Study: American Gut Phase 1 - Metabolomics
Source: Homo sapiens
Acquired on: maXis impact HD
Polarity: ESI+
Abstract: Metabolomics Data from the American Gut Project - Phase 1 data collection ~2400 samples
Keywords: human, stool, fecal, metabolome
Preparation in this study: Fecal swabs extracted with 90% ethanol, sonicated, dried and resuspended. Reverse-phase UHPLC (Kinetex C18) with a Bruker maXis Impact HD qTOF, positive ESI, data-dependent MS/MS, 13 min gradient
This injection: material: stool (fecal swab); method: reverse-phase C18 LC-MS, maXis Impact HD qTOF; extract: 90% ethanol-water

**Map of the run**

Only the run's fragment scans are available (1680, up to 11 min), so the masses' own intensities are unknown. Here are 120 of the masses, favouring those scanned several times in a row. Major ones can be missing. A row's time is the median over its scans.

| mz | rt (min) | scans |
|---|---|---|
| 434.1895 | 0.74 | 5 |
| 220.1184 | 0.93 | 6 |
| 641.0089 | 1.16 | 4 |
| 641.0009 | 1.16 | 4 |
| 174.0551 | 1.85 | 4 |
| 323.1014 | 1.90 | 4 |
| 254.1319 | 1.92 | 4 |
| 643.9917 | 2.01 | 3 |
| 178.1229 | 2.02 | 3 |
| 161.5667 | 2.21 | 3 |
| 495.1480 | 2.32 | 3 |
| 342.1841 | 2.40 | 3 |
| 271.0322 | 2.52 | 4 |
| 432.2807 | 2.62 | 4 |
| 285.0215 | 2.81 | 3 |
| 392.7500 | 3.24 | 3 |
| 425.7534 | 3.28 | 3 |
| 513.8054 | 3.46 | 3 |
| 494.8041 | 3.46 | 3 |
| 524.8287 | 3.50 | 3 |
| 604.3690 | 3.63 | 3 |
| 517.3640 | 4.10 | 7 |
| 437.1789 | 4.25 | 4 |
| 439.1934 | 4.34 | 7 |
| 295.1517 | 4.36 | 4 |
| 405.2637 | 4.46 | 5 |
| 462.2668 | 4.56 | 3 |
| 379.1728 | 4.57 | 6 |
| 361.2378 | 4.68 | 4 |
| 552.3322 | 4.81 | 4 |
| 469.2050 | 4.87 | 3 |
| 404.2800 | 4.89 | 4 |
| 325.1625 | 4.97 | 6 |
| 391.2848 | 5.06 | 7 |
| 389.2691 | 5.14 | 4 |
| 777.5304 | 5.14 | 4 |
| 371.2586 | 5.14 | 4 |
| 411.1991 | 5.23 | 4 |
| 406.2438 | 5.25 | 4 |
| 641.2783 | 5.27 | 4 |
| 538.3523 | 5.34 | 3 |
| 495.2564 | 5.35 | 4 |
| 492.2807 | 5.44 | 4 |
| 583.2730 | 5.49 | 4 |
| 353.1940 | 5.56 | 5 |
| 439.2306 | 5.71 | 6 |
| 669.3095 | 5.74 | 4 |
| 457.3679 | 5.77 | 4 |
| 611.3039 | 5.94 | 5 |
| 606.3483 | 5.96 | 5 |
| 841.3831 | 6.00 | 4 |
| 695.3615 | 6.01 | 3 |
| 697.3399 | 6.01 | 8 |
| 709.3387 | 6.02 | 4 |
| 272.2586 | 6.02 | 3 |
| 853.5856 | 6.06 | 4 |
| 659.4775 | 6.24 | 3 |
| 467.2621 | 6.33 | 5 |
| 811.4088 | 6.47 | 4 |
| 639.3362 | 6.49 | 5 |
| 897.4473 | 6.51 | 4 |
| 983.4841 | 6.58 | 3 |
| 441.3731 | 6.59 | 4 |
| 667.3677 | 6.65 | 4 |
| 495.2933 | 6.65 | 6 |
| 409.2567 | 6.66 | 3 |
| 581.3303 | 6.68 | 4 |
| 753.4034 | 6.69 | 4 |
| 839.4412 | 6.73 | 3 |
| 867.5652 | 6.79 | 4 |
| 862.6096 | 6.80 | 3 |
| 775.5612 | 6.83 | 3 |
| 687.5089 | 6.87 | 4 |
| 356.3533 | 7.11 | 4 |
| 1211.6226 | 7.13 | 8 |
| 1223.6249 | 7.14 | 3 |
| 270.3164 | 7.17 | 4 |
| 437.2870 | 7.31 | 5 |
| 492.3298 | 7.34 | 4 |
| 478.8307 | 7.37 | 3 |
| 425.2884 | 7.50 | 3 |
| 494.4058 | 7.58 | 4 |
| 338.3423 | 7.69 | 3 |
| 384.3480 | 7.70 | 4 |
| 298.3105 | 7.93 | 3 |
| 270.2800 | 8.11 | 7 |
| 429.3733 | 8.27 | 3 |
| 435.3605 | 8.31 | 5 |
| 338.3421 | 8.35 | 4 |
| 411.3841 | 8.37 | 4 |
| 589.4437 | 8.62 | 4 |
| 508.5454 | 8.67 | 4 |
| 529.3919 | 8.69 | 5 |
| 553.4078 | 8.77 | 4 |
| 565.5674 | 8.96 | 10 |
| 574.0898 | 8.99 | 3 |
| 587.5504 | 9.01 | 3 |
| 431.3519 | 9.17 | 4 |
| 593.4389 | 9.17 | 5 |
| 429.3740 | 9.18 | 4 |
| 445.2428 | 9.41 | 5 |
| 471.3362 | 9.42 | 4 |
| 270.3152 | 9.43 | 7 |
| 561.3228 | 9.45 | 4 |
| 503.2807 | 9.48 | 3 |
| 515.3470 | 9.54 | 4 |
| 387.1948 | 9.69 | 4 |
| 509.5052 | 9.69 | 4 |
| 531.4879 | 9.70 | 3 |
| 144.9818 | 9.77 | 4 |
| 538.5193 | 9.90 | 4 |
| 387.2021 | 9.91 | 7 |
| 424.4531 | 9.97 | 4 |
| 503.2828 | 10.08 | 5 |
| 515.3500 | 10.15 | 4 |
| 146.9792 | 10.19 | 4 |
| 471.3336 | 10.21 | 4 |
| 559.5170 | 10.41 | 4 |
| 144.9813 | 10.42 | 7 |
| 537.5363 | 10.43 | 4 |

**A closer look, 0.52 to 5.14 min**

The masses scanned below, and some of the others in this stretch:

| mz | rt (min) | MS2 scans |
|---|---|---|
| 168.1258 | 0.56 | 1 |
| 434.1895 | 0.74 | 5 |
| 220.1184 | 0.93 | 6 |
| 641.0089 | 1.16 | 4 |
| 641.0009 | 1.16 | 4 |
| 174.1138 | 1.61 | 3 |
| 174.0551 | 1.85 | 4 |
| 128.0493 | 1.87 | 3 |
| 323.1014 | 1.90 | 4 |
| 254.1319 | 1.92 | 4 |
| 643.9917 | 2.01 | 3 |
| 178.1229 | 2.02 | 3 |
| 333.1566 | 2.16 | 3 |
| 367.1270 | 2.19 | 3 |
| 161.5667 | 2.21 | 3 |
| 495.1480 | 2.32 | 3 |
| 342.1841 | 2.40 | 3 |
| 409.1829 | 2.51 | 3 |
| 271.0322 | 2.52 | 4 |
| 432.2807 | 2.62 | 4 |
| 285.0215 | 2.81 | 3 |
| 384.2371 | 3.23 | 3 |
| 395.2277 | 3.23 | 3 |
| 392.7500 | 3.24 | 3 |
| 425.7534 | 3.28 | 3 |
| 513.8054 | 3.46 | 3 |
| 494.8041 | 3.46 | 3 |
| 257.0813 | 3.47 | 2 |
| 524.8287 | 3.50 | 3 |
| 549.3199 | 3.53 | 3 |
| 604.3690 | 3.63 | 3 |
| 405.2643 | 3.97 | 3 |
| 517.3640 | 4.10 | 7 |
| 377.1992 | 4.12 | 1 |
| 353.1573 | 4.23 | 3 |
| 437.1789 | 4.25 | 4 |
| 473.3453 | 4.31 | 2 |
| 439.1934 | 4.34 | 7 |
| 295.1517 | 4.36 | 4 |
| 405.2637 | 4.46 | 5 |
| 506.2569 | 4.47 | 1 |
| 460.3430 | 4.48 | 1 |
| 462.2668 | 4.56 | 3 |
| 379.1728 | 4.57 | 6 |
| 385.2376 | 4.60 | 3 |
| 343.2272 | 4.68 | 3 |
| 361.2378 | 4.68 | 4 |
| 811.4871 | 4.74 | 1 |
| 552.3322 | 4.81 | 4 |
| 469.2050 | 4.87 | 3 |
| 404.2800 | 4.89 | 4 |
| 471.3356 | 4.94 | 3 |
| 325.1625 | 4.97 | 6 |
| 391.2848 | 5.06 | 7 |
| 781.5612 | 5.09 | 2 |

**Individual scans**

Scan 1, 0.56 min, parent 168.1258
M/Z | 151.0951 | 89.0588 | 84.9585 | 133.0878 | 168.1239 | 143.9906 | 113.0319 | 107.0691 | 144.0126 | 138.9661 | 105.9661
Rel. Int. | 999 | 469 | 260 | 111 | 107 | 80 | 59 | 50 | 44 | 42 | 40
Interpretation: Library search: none. No formula scored well. Losses from the precursor: H2O + NH3 to 133.0878.

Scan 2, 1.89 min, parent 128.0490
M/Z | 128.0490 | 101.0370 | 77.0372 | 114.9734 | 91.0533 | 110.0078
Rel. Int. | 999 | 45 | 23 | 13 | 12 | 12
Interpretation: Ion formula probably C9H6N+.

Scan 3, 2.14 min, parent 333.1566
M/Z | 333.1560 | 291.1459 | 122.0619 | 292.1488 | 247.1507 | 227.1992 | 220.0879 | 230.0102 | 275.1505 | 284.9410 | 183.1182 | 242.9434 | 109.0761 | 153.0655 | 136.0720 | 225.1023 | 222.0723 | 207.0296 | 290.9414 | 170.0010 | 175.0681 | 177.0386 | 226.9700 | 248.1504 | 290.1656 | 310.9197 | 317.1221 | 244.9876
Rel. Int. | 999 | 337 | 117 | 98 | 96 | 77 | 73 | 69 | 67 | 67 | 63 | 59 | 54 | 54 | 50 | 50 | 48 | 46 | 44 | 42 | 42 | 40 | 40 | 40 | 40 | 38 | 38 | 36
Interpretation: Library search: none. No formula scored well. Losses from the precursor: C2H2O to 291.1459. By mass alone: 109.0761 C6H9N2+.

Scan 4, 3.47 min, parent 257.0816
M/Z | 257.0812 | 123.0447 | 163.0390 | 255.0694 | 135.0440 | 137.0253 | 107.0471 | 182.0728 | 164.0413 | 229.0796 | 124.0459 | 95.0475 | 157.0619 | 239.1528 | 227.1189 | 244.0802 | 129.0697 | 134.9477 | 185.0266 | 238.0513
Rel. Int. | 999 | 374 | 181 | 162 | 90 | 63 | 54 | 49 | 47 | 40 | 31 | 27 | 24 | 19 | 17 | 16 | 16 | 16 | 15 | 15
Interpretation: Likely formula C15H12O4 ([M+H]+, ion C15H13O4+). Confidence 0.90.
Peak formulas, by exact mass:
  123.0447 = C7H7O2+
  129.0697 = C10H9+
  135.0440 = C8H7O2+
  163.0390 = C9H7O3+
  182.0728 = C13H10O+•
  257.0812 = precursor

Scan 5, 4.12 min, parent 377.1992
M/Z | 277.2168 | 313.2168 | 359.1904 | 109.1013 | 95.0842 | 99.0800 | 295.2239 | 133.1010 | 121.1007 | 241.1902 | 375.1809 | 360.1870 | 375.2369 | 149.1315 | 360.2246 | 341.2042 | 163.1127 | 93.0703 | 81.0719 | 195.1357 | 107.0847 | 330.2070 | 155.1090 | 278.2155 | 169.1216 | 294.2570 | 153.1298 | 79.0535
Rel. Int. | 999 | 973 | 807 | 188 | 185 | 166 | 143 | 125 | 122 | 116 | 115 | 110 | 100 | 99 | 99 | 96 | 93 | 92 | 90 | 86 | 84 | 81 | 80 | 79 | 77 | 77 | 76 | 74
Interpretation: Likely CNCC(O)c1ccc(Cl)c(C(=O)NCC23CC4CC(CC(C4)C2)C3)c1 (C21H29ClN2O2, [M+H]+). Confidence 0.71. Likely class: Benzene and substituted derivatives.
Structure candidates for C21H29ClN2O2 [M+H]+, most likely first:
  CNCC(O)c1ccc(Cl)c(C(=O)NCC23CC4CC(CC(C4)C2)C3)c1 (0.71)
  none of these (0.29)
Peak formulas, by exact mass:
  79.0535 = C6H7+
  93.0703 = C7H9+
  99.0800 = C6H11O+
  107.0847 = C8H11+
  109.1013 = C8H13+
  121.1007 = C9H13+
  133.1010 = C10H13+
  149.1315 = C11H17+ from *CC12CC3CC(CC(C3)C1)C2
  169.1216 = C10H17O2+
  241.1902 = C13H25N2O2+
  277.2168 = C18H29O2+
  313.2168 = C21H29O2+

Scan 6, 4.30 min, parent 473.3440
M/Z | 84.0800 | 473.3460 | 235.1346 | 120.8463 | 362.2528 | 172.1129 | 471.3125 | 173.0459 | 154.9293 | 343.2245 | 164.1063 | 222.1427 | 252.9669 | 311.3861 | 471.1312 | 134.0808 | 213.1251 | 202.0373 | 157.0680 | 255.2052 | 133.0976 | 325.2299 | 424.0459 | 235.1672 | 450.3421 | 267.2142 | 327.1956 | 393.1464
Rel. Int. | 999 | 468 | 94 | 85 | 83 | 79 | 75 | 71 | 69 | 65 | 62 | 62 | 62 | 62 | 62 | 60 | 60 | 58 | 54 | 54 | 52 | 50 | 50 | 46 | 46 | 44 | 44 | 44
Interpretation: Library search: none. No formula scored well. By mass alone: 134.0808 C5H12NO3+, 84.0800 C5H10N+.

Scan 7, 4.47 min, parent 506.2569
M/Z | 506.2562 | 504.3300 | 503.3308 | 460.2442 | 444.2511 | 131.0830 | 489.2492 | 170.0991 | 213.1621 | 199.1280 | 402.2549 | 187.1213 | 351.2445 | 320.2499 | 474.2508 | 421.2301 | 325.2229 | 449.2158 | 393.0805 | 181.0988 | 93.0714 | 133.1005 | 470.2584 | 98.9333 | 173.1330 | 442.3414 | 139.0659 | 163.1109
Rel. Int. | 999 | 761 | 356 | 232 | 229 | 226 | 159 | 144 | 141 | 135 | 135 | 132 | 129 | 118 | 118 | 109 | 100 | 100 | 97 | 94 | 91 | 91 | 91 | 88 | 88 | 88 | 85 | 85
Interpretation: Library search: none. No formula scored well. By mass alone: 173.1330 C13H17+, 133.1005 C10H13+.

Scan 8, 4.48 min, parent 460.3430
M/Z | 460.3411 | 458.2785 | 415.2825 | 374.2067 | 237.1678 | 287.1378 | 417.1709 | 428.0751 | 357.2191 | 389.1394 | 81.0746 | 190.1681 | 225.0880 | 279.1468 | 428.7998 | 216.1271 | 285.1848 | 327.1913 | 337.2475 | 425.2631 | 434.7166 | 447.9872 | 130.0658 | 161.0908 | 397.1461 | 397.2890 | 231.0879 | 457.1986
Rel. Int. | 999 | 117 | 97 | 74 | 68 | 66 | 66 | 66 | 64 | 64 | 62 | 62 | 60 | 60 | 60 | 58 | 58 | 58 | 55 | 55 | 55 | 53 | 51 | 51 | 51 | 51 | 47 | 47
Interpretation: Ion formula probably C28H46NO4+.

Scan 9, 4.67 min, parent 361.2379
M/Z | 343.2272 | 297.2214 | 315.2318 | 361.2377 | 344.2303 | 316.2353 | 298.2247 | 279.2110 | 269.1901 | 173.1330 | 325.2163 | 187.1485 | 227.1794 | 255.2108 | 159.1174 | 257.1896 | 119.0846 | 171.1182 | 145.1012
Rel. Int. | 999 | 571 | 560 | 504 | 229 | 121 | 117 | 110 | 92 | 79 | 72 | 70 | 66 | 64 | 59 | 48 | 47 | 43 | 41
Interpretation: Composition C22H33O4+; not identified further. Confidence 1.00.
Peak formulas, by exact mass:
  119.0846 = C9H11+
  145.1012 = C11H13+
  159.1174 = C12H15+
  173.1330 = C13H17+
  187.1485 = C14H19+
  227.1794 = C17H23+
  255.2108 = C19H27+
  257.1896 = C18H25O+
  269.1901 = C19H25O+
  279.2110 = C21H27+
  297.2214 = C21H29O+
  315.2318 = C21H31O2+
  325.2163 = C22H29O2+
  343.2272 = C22H31O3+
  361.2377 = precursor

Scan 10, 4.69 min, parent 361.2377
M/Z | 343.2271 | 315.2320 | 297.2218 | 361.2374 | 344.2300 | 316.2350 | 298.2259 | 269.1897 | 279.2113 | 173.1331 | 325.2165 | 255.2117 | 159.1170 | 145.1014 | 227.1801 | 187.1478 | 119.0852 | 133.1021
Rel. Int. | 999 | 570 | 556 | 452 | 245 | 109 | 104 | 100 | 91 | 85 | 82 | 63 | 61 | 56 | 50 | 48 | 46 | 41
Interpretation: Composition C22H33O4+; not identified further. Confidence 1.00.
Peak formulas, by exact mass:
  119.0852 = C9H11+
  145.1014 = C11H13+
  159.1170 = C12H15+
  173.1331 = C13H17+
  187.1478 = C14H19+
  227.1801 = C17H23+
  255.2117 = C19H27+
  269.1897 = C19H25O+
  279.2113 = C21H27+
  297.2218 = C21H29O+
  315.2320 = C21H31O2+
  325.2165 = C22H29O2+
  343.2271 = C22H31O3+
  361.2374 = precursor

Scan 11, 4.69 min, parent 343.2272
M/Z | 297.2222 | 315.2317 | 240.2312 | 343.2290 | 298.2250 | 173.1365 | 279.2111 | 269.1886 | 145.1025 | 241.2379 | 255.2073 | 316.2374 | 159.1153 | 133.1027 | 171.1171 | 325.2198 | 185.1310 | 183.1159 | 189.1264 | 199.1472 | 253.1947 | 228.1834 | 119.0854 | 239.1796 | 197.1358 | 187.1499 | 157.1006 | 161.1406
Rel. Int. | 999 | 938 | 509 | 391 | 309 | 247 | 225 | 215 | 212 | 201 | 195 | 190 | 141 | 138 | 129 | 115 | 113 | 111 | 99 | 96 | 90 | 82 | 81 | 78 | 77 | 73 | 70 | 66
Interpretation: Composition C22H31O3+; not identified further. Confidence 1.00.
Peak formulas, by exact mass:
  119.0854 = C9H11+
  157.1006 = C12H13+
  171.1171 = C13H15+
  183.1159 = C14H15+
  185.1310 = C14H17+
  189.1264 = C13H17O+
  199.1472 = C15H19+
  239.1796 = C18H23+
  253.1947 = C19H25+
  269.1886 = C19H25O+
  279.2111 = C21H27+
  297.2222 = C21H29O+
  315.2317 = C21H31O2+
  343.2290 = precursor

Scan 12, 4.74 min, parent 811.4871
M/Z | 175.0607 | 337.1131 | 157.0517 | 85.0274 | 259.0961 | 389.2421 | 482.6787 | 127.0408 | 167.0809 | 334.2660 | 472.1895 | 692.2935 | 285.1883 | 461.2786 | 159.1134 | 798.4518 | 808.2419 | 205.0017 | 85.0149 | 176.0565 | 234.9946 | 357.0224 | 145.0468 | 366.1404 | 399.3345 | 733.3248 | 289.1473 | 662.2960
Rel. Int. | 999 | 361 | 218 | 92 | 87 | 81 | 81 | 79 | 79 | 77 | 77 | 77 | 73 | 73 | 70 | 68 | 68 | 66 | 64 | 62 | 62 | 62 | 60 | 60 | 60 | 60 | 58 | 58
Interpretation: Likely formula C43H70O14 ([M+H]+, ion C43H71O14+). Confidence 0.85. Likely class: Prenol lipids. A better scan would help confirm this.
Peak formulas, by exact mass:
  85.0274 = C4H5O2+
  175.0607 = C7H11O5+
  259.0961 = C15H15O4+
  337.1131 = C13H21O10+
  357.0224 = C17H9O9+

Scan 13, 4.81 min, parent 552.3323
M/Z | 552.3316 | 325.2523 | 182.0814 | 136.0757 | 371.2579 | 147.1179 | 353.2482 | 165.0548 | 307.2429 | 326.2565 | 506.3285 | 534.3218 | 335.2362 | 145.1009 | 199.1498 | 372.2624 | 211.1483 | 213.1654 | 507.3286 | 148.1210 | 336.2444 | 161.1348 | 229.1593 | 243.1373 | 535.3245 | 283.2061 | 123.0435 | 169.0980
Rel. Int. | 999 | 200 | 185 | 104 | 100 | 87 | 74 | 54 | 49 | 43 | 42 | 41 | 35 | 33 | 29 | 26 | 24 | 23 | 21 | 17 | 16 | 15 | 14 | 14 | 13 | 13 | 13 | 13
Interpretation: Likely formula C33H45NO6 ([M+H]+, ion C33H46NO6+). Confidence 0.96. Likely class: Steroids and steroid derivatives.
Structure candidates for C33H45NO6 [M+H]+, most likely first:
  CC(CCC(=O)NC(Cc1ccc(O)cc1)C(=O)O)C1CCC2C3CCC4CC(=O)CCC4(C)C3CC(=O)C12C (in silico) (0.18)
  none of these (0.82)
Peak formulas, by exact mass:
  123.0435 = C7H7O2+
  136.0757 = C8H10NO+
  145.1009 = C11H13+
  165.0548 = C9H9O3+
  182.0814 = C9H12NO3+
  211.1483 = C16H19+
  229.1593 = C16H21O+
  243.1373 = C16H19O2+
  283.2061 = C20H27O+
  307.2429 = C23H31+
  325.2523 = C23H33O+
  335.2362 = C24H31O+
  353.2482 = C24H33O2+
  371.2579 = C24H35O3+
  506.3285 = C32H44NO4+
  534.3218 = C33H44NO5+
  552.3316 = precursor

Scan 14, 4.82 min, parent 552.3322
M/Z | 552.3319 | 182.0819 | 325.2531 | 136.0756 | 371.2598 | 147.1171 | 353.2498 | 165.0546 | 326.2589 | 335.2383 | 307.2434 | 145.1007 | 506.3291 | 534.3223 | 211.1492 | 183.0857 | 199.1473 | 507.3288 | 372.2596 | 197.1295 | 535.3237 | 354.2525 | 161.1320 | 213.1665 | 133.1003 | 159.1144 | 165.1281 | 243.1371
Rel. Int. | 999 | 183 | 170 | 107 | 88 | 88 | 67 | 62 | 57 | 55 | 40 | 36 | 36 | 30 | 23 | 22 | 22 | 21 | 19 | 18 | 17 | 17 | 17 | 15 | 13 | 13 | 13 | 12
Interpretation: Likely formula C33H45NO6 ([M+H]+, ion C33H46NO6+). Confidence 0.96. Likely class: Steroids and steroid derivatives.
Structure candidates for C33H45NO6 [M+H]+, most likely first:
  CC(CCC(=O)NC(Cc1ccc(O)cc1)C(=O)O)C1CCC2C3CCC4CC(=O)CCC4(C)C3CC(=O)C12C (in silico) (0.18)
  none of these (0.82)
Peak formulas, by exact mass:
  133.1003 = C10H13+
  136.0756 = C8H10NO+
  145.1007 = C11H13+
  147.1171 = C11H15+
  161.1320 = C12H17+
  165.0546 = C9H9O3+
  165.1281 = C11H17O+
  182.0819 = C9H12NO3+
  199.1473 = C15H19+
  243.1371 = C16H19O2+
  325.2531 = C23H33O+
  335.2383 = C24H31O+
  371.2598 = C27H33N+•
  534.3223 = C33H44NO5+
  552.3319 = precursor

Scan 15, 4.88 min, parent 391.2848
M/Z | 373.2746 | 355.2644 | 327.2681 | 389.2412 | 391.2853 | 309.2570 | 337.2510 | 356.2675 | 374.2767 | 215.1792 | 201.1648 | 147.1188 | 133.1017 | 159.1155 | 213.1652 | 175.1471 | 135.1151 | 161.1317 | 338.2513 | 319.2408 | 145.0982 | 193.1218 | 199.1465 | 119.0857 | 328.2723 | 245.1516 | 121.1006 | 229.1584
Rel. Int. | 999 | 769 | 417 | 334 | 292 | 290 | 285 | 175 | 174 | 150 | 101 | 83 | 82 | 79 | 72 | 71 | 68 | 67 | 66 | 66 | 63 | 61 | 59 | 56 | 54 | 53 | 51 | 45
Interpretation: Formula C24H38O4, ion [M+H]+. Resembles 12-Ketolithocholic acid (CC(CCC(=O)O)C1CCC2C3CCC4CC(O)CCC4(C)C3CC(=O)C12C) but not peak for peak; possibly an isomer. Compound class: Lipids and lipid-like molecules / Steroids and steroid derivatives.
Peak formulas, by exact mass:
  119.0857 = C9H11+
  121.1006 = C9H13+
  133.1017 = C10H13+
  161.1317 = C12H17+
  175.1471 = C13H19+
  199.1465 = C15H19+
  215.1792 = C16H23+
  229.1584 = C16H21O+
  245.1516 = C16H21O2+
  309.2570 = C23H33+
  319.2408 = C24H31+
  327.2681 = C23H35O+
  337.2510 = C24H33O+
  355.2644 = C24H35O2+
  373.2746 = C24H37O3+
  391.2853 = precursor

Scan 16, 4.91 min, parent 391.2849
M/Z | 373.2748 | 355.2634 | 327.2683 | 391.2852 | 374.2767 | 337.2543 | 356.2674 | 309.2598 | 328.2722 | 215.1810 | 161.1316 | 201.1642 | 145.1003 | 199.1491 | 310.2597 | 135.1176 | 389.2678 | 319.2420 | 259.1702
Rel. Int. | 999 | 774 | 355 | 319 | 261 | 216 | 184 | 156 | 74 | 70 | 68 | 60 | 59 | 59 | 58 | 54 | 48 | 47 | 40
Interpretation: Tentative: 12-Ketolithocholic acid (C24H38O4, [M+H]+), CC(CCC(=O)O)C1CCC2C3CCC4CC(O)CCC4(C)C3CC(=O)C12C, or a close isomer. Compound class: Lipids and lipid-like molecules / Steroids and steroid derivatives.
Peak formulas, by exact mass:
  145.1003 = C11H13+
  161.1316 = C12H17+
  201.1642 = C15H21+
  259.1702 = C17H23O2+
  319.2420 = C24H31+
  327.2683 = C23H35O+
  355.2634 = C24H35O2+
  373.2748 = C24H37O3+
  391.2852 = precursor

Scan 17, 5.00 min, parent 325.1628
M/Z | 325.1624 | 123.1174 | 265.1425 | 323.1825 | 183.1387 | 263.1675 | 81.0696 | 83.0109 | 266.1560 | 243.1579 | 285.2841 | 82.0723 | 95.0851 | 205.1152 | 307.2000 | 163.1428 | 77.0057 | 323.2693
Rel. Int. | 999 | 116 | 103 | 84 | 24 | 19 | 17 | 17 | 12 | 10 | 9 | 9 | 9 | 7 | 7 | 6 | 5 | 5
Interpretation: Likely formula C15H26O6 ([M+Na]+, ion C15H26NaO6+). Confidence 0.97.
Structure candidates for C15H26O6 [M+Na]+, most likely first:
  2,2-bis(acetyloxymethyl)heptyl acetate, CCCCCC(COC(C)=O)(COC(C)=O)COC(C)=O (0.08)
  (3,6-diacetyloxy-2,4-dimethylheptyl) acetate, CC(=O)OCC(C)C(OC(C)=O)C(C)CC(C)OC(C)=O (0.08)
  none of these (0.84)
Peak formulas, by exact mass:
  81.0696 = C6H9+
  83.0109 = C2H4NaO2+
  95.0851 = C7H11+
  123.1174 = C9H15+
  183.1387 = C11H19O2+
  243.1579 = C13H23O4+
  265.1425 = C15H21O4+
  325.1624 = precursor

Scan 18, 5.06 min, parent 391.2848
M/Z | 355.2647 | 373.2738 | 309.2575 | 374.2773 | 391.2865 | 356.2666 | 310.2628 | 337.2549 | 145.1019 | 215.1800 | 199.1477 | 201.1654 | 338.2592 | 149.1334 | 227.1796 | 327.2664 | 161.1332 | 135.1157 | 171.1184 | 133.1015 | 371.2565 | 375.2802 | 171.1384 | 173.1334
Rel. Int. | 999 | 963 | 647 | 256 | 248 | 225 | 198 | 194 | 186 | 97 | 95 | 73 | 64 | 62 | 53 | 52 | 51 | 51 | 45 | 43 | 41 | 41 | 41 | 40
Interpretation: Formula C24H38O4, ion [M+H]+. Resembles 12-Ketolithocholic acid (CC(CCC(=O)O)C1CCC2C3CCC4CC(O)CCC4(C)C3CC(=O)C12C) but not peak for peak; possibly an isomer. Compound class: Lipids and lipid-like molecules / Steroids and steroid derivatives.
Peak formulas, by exact mass:
  145.1019 = C11H13+
  161.1332 = C12H17+
  199.1477 = C15H19+
  215.1800 = C16H23+
  227.1796 = C17H23+
  309.2575 = C23H33+
  327.2664 = C23H35O+
  355.2647 = C24H35O2+
  373.2738 = C24H37O3+
  391.2865 = precursor

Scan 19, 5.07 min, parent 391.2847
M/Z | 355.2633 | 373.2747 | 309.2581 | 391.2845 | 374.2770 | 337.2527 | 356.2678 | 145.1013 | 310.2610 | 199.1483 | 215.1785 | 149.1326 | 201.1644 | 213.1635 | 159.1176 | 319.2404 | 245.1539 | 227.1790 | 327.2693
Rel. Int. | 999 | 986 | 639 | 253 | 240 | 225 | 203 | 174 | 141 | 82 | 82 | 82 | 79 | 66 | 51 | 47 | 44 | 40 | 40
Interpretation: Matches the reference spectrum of 12-Ketolithocholic acid. Formula C24H38O4, ion [M+H]+, structure CC(CCC(=O)O)C1CCC2C3CCC4CC(O)CCC4(C)C3CC(=O)C12C. Compound class: Steroids and steroid derivatives.
Peak formulas, by exact mass:
  145.1013 = C11H13+
  149.1326 = C11H17+
  199.1483 = C15H19+
  201.1644 = C15H21+
  213.1635 = C16H21+
  215.1785 = C16H23+
  227.1790 = C17H23+
  245.1539 = C16H21O2+
  309.2581 = C23H33+
  319.2404 = C24H31+
  327.2693 = C23H35O+
  337.2527 = C24H33O+
  355.2633 = C24H35O2+
  373.2747 = C24H37O3+
  391.2845 = precursor

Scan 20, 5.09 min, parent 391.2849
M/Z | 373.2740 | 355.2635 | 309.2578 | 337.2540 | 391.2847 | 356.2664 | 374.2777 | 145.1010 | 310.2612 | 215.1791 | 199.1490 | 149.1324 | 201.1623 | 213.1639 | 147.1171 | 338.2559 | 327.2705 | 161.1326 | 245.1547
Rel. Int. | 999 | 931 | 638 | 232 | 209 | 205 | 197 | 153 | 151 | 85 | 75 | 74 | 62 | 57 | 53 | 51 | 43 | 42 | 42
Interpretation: Neutral formula C24H38O4 ([M+H]+); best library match 12-Ketolithocholic acid, SMILES CC(CCC(=O)O)C1CCC2C3CCC4CC(O)CCC4(C)C3CC(=O)C12C. (Lipids and lipid-like molecules > Steroids and steroid derivatives).
Peak formulas, by exact mass:
  145.1010 = C11H13+
  149.1324 = C11H17+
  161.1326 = C12H17+
  199.1490 = C15H19+
  201.1623 = C15H21+
  213.1639 = C16H21+
  215.1791 = C16H23+
  309.2578 = C23H33+
  337.2540 = C24H33O+
  355.2635 = C24H35O2+
  373.2740 = C24H37O3+
  391.2847 = precursor

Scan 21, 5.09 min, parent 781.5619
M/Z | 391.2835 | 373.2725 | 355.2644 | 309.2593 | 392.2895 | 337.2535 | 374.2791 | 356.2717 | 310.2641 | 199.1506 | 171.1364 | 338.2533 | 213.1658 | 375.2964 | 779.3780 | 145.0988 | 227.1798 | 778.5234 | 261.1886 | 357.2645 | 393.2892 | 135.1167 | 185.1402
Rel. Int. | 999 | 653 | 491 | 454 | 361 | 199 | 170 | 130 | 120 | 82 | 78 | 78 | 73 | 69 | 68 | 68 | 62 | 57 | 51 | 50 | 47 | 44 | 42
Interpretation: Comes out with scan 19, and together they fit one molecule, C24H38O4, as [M+H]+ there and [2M+H]+ here. The ion is then C48H77O8+.
Peak formulas, by exact mass:
  135.1167 = C10H15+
  227.1798 = C17H23+
  337.2535 = C24H33O+
  355.2644 = C24H35O2+
  356.2717 = C24H36O2+•
  357.2645 = C20H37O5+
  373.2725 = C24H37O3+
  374.2791 = C24H38O3+•
  391.2835 = C24H39O4+

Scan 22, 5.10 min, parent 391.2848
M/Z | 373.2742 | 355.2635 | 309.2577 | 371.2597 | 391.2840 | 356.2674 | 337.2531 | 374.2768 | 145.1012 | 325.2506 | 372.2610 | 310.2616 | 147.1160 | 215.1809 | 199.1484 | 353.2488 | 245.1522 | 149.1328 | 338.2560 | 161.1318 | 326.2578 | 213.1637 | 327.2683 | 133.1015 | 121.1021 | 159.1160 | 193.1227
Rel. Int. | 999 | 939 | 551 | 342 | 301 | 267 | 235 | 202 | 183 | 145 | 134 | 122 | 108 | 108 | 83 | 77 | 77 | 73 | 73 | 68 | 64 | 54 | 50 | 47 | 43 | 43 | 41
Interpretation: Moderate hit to 12-Ketolithocholic acid, CC(CCC(=O)O)C1CCC2C3CCC4CC(O)CCC4(C)C3CC(=O)C12C; C24H38O4 as [M+H]+. The formula is firmer than the structure. Belongs to Steroids and steroid derivatives.
Peak formulas, by exact mass:
  145.1012 = C11H13+
  149.1328 = C11H17+
  161.1318 = C12H17+
  193.1227 = C12H17O2+
  199.1484 = C15H19+
  213.1637 = C16H21+
  245.1522 = C16H21O2+
  309.2577 = C23H33+
  327.2683 = C23H35O+
  337.2531 = C24H33O+
  355.2635 = C24H35O2+
  373.2742 = C24H37O3+
  391.2840 = precursor

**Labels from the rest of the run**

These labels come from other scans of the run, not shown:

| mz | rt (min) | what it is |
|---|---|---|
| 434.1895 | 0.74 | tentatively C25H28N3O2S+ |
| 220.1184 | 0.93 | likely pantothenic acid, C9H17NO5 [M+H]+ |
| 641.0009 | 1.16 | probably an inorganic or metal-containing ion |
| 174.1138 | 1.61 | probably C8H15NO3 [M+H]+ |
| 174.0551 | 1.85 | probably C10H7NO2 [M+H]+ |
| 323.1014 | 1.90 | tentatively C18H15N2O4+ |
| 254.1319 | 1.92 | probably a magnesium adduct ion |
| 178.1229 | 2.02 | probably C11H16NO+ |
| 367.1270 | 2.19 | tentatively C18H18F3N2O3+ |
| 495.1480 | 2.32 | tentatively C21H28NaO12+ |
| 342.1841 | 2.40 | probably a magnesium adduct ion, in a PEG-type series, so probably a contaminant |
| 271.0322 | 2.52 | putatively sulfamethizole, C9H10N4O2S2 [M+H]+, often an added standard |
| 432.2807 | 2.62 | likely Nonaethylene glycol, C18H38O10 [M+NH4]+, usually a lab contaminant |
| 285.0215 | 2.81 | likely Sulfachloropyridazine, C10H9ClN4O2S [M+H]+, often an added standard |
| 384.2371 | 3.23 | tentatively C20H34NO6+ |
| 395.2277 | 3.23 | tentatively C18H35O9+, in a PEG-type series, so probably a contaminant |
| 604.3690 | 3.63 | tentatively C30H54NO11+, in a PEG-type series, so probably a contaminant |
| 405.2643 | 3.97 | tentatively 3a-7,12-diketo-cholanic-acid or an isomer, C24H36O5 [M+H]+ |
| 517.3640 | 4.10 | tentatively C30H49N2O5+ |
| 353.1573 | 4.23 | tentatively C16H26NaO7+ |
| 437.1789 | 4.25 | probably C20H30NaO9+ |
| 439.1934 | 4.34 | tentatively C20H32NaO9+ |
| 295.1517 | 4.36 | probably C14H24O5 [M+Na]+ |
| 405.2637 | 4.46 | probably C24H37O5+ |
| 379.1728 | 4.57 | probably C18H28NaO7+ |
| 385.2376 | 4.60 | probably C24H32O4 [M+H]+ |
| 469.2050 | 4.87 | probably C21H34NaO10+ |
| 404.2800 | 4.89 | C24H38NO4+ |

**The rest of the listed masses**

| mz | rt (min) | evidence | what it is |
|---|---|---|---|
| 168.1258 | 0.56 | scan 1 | unlabelled |
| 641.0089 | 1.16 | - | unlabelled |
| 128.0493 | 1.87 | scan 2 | tentatively C9H6N+ |
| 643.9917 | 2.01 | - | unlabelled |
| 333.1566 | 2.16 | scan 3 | unlabelled |
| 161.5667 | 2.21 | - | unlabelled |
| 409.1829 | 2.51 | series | probably an ethoxylated polymer, in a series with steps of C2H4O |
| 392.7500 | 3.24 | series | probably an ethoxylated polymer, in a series with steps of C2H4O |
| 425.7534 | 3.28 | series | probably an ethoxylated polymer, in a series with steps of C2H4O |
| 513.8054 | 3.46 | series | probably an ethoxylated polymer, in a series with steps of C2H4O |
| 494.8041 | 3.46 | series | probably an ethoxylated polymer, in a series with steps of C2H4O |
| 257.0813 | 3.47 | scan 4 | probably C15H12O4 [M+H]+ |
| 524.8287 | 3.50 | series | probably an ethoxylated polymer, in a series with steps of C2H4O |
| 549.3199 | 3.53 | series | probably an ethoxylated polymer, in a series with steps of C2H4O |
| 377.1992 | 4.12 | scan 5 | likely CNCC(O)c1ccc(Cl)c(C(=O)NCC23CC4CC(CC(C4)C2)C3)c1, C21H29ClN2O2 [M+H]+ |
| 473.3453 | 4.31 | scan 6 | unlabelled |
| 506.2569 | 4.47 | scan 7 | unlabelled |
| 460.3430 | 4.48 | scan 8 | tentatively C28H46NO4+ |
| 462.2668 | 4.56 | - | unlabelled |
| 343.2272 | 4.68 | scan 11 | C22H31O3+ |
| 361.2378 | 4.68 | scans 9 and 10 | C22H33O4+ |
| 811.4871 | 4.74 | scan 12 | probably C43H70O14 [M+H]+ |
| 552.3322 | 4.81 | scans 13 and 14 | probably C33H45NO6 [M+H]+ |
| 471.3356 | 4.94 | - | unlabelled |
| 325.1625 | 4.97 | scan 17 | probably C15H26O6 [M+Na]+ |
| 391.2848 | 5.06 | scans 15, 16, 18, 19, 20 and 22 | putatively 12-Ketolithocholic acid, C24H38O4 [M+H]+ |
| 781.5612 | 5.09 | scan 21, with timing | probably [2M+H]+ of the molecule that gives 391.2848 (putatively 12-Ketolithocholic acid) |

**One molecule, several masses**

- At 5.06 min, 2 masses probably come from one molecule, putatively 12-Ketolithocholic acid (C24H38O4): 391.2848 [M+H]+ and 781.5612 [2M+H]+.